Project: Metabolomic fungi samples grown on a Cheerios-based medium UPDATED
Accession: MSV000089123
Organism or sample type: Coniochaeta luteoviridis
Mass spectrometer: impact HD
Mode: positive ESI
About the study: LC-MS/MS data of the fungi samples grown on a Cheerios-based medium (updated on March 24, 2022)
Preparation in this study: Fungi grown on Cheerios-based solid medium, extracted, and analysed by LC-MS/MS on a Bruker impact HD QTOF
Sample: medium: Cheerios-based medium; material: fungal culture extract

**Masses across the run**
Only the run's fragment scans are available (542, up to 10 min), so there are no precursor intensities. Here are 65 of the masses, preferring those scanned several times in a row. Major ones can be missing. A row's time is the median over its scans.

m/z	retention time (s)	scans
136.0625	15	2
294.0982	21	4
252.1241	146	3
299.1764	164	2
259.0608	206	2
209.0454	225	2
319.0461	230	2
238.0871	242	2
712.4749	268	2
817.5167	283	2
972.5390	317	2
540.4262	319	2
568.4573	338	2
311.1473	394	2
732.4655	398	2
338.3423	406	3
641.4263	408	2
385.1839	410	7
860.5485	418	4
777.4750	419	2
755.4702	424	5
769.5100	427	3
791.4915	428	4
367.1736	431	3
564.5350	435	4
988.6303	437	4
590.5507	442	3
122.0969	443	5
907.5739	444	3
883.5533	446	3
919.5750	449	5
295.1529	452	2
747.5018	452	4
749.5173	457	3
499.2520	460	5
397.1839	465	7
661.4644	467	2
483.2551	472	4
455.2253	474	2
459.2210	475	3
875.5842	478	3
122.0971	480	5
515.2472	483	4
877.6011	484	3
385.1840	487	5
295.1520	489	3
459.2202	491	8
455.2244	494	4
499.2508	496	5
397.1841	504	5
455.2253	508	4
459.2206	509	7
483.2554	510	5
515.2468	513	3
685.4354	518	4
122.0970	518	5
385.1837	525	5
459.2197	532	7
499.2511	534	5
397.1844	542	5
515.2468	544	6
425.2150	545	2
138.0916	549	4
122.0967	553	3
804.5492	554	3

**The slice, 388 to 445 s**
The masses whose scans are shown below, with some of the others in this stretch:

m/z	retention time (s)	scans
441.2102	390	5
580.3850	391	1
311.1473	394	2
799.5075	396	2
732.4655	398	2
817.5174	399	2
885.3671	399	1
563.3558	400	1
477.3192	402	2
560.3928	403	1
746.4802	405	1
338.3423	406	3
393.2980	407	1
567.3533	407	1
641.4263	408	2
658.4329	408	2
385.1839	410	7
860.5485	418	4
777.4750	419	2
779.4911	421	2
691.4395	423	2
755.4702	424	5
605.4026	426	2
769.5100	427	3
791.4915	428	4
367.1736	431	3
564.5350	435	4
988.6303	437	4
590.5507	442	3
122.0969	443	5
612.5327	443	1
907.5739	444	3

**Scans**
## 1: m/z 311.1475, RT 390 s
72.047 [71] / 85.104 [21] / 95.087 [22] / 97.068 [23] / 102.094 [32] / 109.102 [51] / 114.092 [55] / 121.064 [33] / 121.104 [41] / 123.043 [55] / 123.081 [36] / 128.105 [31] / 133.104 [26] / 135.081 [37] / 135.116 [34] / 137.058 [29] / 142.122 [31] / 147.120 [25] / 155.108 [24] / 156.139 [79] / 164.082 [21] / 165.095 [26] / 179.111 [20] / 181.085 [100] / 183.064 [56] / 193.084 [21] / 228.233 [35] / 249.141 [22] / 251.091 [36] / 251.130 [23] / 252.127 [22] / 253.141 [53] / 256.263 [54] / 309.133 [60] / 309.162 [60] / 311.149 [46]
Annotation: Ion formula probably C14H24NaO6+. A better scan would help confirm this.

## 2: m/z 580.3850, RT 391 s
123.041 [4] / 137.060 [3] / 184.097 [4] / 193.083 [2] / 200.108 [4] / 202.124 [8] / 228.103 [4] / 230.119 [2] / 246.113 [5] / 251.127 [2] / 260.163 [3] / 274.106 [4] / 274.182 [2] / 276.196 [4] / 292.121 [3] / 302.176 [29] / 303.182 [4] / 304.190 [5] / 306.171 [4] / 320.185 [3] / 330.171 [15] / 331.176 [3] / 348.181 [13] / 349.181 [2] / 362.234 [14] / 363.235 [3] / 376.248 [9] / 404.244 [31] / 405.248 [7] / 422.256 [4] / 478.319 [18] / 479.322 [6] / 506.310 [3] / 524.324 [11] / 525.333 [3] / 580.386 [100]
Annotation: Precursor loses C4H8 to 524.324. Formula candidates: C32H54NO8+ 0.51. If C32H54NO8+: fragment formulas: 524.324 C28H46NO8+, 506.310 C28H44NO7+, 478.319 C27H44NO6+, 422.256 C23H36NO6+, 404.244 C23H34NO5+, 376.248 C22H34NO4+, 362.234 C21H32NO4+, 348.181 C19H26NO5+, 306.171 C17H24NO4+, 302.176 C18H24NO3+, 292.121 C15H18NO5+, 276.196 C17H26NO2+, 274.182 C17H24NO2+, 251.127 C14H19O4+, 246.113 C14H16NO3+, 230.119 C14H16NO2+, 228.103 C14H14NO2+, 202.124 C13H16NO+, 200.108 C13H14NO+, 184.097 C9H14NO3+.

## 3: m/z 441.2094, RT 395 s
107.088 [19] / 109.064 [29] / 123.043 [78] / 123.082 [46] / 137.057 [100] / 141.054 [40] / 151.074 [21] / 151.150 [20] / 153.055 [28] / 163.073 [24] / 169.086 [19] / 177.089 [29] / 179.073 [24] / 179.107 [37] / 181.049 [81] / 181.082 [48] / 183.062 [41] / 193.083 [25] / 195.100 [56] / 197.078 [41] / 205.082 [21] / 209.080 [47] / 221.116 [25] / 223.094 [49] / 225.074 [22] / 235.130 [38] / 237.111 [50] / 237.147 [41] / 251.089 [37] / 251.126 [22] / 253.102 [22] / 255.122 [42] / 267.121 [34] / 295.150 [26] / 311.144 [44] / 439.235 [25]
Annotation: Likely formula C20H34O9 ([M+Na]+, ion C20H34NaO9+). A better scan would help confirm this. Estimated probability 0.79.
Peak assignments: 267.121: C12H20NaO5+; 255.122: C11H20NaO5+; 251.126: C12H20NaO4+; 251.089: C11H16NaO5+; 237.147: C12H22NaO3+; 235.130: C12H20NaO3+; 225.074: C9H14NaO5+; 223.094: C10H16NaO4+; 221.116: C11H18NaO3+; 195.100: C9H16NaO3+; 193.083: C9H14NaO3+; 181.049: C9H9O4+; 179.107: C11H15O2+; 177.089: C9H14NaO2+; 169.086: C9H13O3+; 163.073: C8H12NaO2+; 153.055: C8H9O3+; 151.074: C7H12NaO2+; 141.054: C5H10NaO3+; 123.082: C8H11O+; 109.064: C5H10NaO+

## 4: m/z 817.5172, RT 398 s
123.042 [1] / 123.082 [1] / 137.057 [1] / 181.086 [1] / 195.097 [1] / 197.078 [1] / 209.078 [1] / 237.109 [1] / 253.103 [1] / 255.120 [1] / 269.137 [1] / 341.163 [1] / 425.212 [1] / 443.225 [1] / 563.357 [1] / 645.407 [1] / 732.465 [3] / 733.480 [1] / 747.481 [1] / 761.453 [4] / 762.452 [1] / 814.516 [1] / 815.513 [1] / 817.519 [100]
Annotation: Precursor loses C4H8 to 761.453. By mass alone: 123.082 C8H11O+.

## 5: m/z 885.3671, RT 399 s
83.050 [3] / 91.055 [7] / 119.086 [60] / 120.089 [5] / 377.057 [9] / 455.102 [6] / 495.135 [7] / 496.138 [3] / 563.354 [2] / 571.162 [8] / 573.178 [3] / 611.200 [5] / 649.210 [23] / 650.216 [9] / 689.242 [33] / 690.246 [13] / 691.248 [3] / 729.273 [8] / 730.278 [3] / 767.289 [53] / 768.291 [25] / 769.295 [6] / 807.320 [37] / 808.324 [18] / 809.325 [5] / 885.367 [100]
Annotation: [M+H]+ of C53H58O8P2; best candidate, uncertain: CC(C)(c1ccccc1)c1ccc(OP2(=O)OCC3(CO2)COP(=O)(Oc2ccc(C(C)(C)c4ccccc4)cc2C(C)(C)c2ccccc2)OC3)c(C(C)(C)c2ccccc2)c1. Estimated probability 0.55.
Ranked candidates for C53H58O8P2 [M+H]+: CC(C)(c1ccccc1)c1ccc(OP2(=O)OCC3(CO2)COP(=O)(Oc2ccc(C(C)(C)c4ccccc4)cc2C(C)(C)c2ccccc2)OC3)c(C(C)(C)c2ccccc2)c1 0.55; other 0.45
Peak assignments: 885.367: C53H59O8P2+ (precursor); 807.320: C47H53O8P2+ (C6H6 lost); 729.273: C41H47O8P2+; 689.242: C38H43O8P2+; 573.178: C36H31O3P2+; 571.162: C36H29O3P2+; 119.086: C9H11+; 91.055: C7H7+; 83.050: C5H7O+

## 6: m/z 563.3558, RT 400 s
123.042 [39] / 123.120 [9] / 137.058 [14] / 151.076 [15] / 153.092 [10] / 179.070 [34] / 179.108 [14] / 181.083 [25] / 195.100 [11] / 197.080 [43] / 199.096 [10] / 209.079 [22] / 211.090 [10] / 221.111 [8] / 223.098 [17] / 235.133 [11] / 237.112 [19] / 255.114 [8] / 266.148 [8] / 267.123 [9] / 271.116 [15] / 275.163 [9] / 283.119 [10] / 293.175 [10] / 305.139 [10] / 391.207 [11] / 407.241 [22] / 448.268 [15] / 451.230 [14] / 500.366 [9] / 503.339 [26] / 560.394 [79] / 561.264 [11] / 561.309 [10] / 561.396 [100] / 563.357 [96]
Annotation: Ion formula probably C30H52NaO8+. A better scan would help confirm this. Estimated probability 0.69.
Peak assignments: 563.357: C30H52NaO8+ (precursor); 451.230: C22H36NaO8+; 407.241: C21H36NaO6+; 283.119: C14H19O6+; 271.116: C11H20NaO6+; 235.133: C14H19O3+; 223.098: C12H15O4+; 195.100: C9H16NaO3+; 181.083: C8H14NaO3+; 179.108: C11H15O2+; 153.092: C9H13O2+; 151.076: C9H11O2+

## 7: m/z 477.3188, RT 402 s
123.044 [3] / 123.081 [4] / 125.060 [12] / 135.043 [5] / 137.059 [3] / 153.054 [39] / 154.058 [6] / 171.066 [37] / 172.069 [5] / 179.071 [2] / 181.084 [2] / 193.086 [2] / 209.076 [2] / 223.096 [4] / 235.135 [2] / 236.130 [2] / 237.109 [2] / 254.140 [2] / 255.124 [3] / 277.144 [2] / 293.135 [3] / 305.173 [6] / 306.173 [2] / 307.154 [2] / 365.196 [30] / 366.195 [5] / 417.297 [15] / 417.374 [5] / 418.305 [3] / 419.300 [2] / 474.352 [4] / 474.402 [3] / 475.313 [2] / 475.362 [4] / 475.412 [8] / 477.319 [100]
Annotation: Likely formula C26H46O6 ([M+Na]+, ion C26H46NaO6+). Estimated probability 0.87.
Ranked candidates for C26H46O6 [M+Na]+: CCCCC(CC)COC(=O)C1CCC(OC(C)=O)CC1C(=O)OCC(CC)CCCC (in silico) 0.06; CCCCC(CC)COC(=O)C1CC(OC(C)=O)CC(C(=O)OCC(CC)CCCC)C1 (in silico) 0.04; other 0.90
Peak assignments: 477.319: C26H46NaO6+ (precursor); 417.297: C24H42NaO4+ (C2H4O2 lost); 365.196: C18H30NaO6+; 307.154: C15H24NaO5+; 305.173: C16H26NaO4+; 293.135: C14H22NaO5+; 277.144: C14H22NaO4+; 255.124: C13H19O5+; 235.135: C14H19O3+; 193.086: C11H13O3+; 181.084: C8H14NaO3+; 179.071: C10H11O3+; 171.066: C8H11O4+; 153.054: C8H9O3+; 135.043: C6H8NaO2+; 125.060: C7H9O2+; 123.081: C8H11O+

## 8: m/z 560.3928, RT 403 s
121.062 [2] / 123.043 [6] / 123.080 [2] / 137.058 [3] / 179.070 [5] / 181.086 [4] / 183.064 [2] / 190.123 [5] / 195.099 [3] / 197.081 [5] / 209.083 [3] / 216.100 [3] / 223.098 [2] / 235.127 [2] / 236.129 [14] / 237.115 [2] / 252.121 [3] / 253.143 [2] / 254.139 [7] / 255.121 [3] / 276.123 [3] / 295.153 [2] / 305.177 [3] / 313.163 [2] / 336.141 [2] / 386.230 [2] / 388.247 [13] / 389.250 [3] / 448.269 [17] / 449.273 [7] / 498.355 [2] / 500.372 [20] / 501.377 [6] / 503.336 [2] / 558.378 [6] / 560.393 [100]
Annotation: Ion formula probably C31H55NNaO6+. A better scan would help confirm this. Estimated probability 0.72.
Peak assignments: 560.393: C31H55NNaO6+ (precursor); 503.336: C28H48NaO6+ (C3H7N lost); 500.372: C29H51NNaO4+ (C2H4O2 lost); 498.355: C29H49NNaO4+ (C2H6O2 lost); 448.269: C23H39NNaO6+; 388.247: C21H35NNaO4+; 386.230: C21H33NNaO4+; 336.141: C15H23NNaO6+; 313.163: C14H26NaO6+; 305.177: C18H25O4+; 295.153: C14H24NaO5+; 255.121: C11H20NaO5+; 252.121: C11H19NNaO4+; 223.098: C12H15O4+; 216.100: C11H15NNaO2+; 195.099: C9H16NaO3+; 190.123: C12H16NO+; 183.064: C7H12NaO4+; 181.086: C10H13O3+; 123.080: C8H11O+; 121.062: C6H10NaO+

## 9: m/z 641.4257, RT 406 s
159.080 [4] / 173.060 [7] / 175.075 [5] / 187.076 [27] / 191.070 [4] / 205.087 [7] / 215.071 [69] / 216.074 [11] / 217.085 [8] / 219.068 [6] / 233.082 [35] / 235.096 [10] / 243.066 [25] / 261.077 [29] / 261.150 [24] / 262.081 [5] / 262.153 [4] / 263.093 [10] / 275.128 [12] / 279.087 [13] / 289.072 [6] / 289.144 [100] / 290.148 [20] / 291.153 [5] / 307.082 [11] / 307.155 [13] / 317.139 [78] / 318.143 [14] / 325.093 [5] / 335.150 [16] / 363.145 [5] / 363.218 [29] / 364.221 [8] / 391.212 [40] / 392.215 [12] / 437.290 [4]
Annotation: Ion formula probably C35H61O10+. This ion alone may not settle the call. Estimated probability 0.59.
Peak assignments: 437.290: C25H41O6+; 363.218: C21H31O5+; 335.150: C18H23O6+; 325.093: C15H17O8+; 317.139: C18H21O5+; 307.155: C17H23O5+; 307.082: C15H15O7+; 289.144: C17H21O4+; 289.072: C15H13O6+; 279.087: C14H15O6+; 275.128: C16H19O4+; 263.093: C14H15O5+; 261.150: C16H21O3+; 261.077: C14H13O5+; 243.066: C14H11O4+; 235.096: C13H15O4+; 233.082: C13H13O4+; 215.071: C13H11O3+; 205.087: C12H13O3+; 191.070: C11H11O3+; 187.076: C12H11O2+; 175.075: C11H11O2+; 173.060: C11H9O2+

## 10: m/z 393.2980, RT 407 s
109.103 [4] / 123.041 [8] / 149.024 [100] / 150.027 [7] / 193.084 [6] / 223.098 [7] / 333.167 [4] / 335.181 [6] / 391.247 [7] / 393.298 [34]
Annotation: Ion formula probably C22H42NaO4+. A better scan would help confirm this.

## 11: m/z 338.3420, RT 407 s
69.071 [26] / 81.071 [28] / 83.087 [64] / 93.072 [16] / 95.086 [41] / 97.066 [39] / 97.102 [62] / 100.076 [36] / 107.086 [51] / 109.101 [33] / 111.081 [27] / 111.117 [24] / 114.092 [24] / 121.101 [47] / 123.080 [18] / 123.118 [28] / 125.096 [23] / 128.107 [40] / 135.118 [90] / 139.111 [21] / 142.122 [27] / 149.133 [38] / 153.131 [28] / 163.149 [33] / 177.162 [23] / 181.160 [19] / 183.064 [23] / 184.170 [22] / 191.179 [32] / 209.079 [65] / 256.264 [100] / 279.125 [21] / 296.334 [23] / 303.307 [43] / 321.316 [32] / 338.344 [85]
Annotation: Tentatively the lipid FA 22:1 amide (C22H43NO, [M+H]+). Estimated probability 0.68.
Peak assignments: 338.344: C22H44NO+ (precursor); 321.316: C22H41O+ (NH3 lost); 303.307: C22H39+ (H2O + NH3 lost); 296.334: C20H42N+ (C2H2O lost); 256.264: C16H34NO+ (C6H10 lost); 184.170: C11H22NO+; 181.160: C12H21O+; 163.149: C12H19+; 149.133: C11H17+; 139.111: C9H15O+; 135.118: C10H15+; 128.107: C7H14NO+; 125.096: C8H13O+; 123.118: C9H15+; 123.080: C8H11O+; 121.101: C9H13+; 114.092: C6H12NO+; 111.117: C8H15+; 111.081: C7H11O+; 109.101: C8H13+; 107.086: C8H11+; 100.076: C5H10NO+; 97.102: C7H13+; 97.066: C6H9O+; 95.086: C7H11+; 93.072: C7H9+; 83.087: C6H11+; 81.071: C6H9+; 69.071: C5H9+

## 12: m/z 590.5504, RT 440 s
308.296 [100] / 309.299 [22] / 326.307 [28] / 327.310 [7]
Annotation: [M+H]+ of C38H71NO3; a weak lead is 2-[(9Z)-octadecenoylamino]ethyl (9Z)-octadecenoate, CCCCCCCCC=CCCCCCCCC(=O)NCCOC(=O)CCCCCCCC=CCCCCCCCC or something close to it. Estimated probability 0.61. Likely class: Fatty Acyls.
Peak assignments: 326.307: C20H40NO2+; 308.296: C20H38NO+

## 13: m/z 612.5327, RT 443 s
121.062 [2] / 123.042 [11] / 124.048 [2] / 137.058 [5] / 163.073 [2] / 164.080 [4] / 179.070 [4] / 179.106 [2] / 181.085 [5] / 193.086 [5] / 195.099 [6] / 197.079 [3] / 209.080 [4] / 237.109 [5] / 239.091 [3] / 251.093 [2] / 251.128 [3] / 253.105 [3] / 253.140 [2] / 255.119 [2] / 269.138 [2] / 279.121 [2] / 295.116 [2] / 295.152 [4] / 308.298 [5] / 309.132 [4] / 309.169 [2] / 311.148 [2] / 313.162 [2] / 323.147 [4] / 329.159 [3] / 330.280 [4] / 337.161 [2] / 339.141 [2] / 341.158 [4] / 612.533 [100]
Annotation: Comes out with scan 12, and together they fit one molecule, C38H71NO3, as [M+H]+ there and [M+Na]+ here. That would make the ion C38H71NNaO3+.

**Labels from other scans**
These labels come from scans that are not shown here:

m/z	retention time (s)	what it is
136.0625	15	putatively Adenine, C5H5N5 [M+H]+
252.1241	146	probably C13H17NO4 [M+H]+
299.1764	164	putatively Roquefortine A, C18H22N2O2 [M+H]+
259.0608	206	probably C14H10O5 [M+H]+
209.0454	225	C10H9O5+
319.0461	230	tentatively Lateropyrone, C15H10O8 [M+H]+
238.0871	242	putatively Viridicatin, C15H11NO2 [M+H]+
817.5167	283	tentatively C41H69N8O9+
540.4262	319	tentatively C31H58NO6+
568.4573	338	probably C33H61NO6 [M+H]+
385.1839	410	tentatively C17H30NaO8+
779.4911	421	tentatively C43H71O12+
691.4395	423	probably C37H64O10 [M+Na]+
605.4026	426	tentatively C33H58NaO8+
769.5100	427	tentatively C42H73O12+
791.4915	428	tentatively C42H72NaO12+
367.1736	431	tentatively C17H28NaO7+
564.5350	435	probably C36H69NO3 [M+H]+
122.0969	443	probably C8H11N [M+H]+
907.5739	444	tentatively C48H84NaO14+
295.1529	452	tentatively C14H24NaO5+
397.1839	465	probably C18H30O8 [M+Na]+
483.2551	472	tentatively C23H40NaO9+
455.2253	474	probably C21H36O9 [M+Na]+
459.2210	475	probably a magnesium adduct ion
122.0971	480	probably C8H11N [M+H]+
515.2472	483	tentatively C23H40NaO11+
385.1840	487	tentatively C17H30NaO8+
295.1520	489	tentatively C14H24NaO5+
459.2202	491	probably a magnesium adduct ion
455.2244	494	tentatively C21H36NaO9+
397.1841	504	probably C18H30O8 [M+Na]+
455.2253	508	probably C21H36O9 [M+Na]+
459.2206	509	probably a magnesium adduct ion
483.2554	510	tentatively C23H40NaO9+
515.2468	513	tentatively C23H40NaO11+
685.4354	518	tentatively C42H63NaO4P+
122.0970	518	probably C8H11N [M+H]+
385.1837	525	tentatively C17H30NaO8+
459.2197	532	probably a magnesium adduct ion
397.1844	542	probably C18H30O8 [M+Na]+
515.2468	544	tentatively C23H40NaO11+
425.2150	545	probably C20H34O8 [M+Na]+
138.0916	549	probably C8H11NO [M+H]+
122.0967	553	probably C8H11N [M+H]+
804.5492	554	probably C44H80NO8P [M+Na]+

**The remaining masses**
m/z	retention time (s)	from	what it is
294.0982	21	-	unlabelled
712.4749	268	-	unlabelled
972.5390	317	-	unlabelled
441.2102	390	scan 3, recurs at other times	probably C20H34O9 [M+Na]+ (perhaps background, or a peak's tail)
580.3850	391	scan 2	unlabelled
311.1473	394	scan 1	tentatively C14H24NaO6+
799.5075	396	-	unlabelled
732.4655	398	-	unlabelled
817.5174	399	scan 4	unlabelled
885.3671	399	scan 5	tentatively CC(C)(c1ccccc1)c1ccc(OP2(=O)OCC3(CO2)COP(=O)(Oc2ccc(C(C)(C)c4ccccc4)cc2C(C)(C)c2ccccc2)OC3)c(C(C)(C)c2ccccc2)c1, C53H58O8P2 [M+H]+, usually a lab contaminant
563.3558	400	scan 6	tentatively C30H52NaO8+
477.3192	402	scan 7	probably C26H46O6 [M+Na]+
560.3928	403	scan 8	tentatively C31H55NNaO6+
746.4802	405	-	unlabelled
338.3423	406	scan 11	tentatively FA 22:1 amide, C22H43NO [M+H]+, usually a lab contaminant
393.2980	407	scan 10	tentatively C22H42NaO4+
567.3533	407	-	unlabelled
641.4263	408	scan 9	tentatively C35H61O10+
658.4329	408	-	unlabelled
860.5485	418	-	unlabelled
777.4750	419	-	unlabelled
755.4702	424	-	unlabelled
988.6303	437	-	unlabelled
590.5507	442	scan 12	tentatively 2-[(9Z)-octadecenoylamino]ethyl (9Z)-octadecenoate or an isomer, C38H71NO3 [M+H]+
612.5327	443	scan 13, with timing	probably [M+Na]+ of the molecule that gives 590.5507 (C38H71NO3)
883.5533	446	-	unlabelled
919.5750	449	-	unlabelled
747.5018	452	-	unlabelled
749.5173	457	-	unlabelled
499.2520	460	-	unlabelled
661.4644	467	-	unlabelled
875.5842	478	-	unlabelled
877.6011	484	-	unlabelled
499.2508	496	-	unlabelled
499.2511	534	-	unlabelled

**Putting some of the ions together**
- At 442 s, 2 masses probably come from one molecule, tentatively 2-[(9Z)-octadecenoylamino]ethyl (9Z)-octadecenoate or an isomer (C38H71NO3): 590.5507 [M+H]+ and 612.5327 [M+Na]+.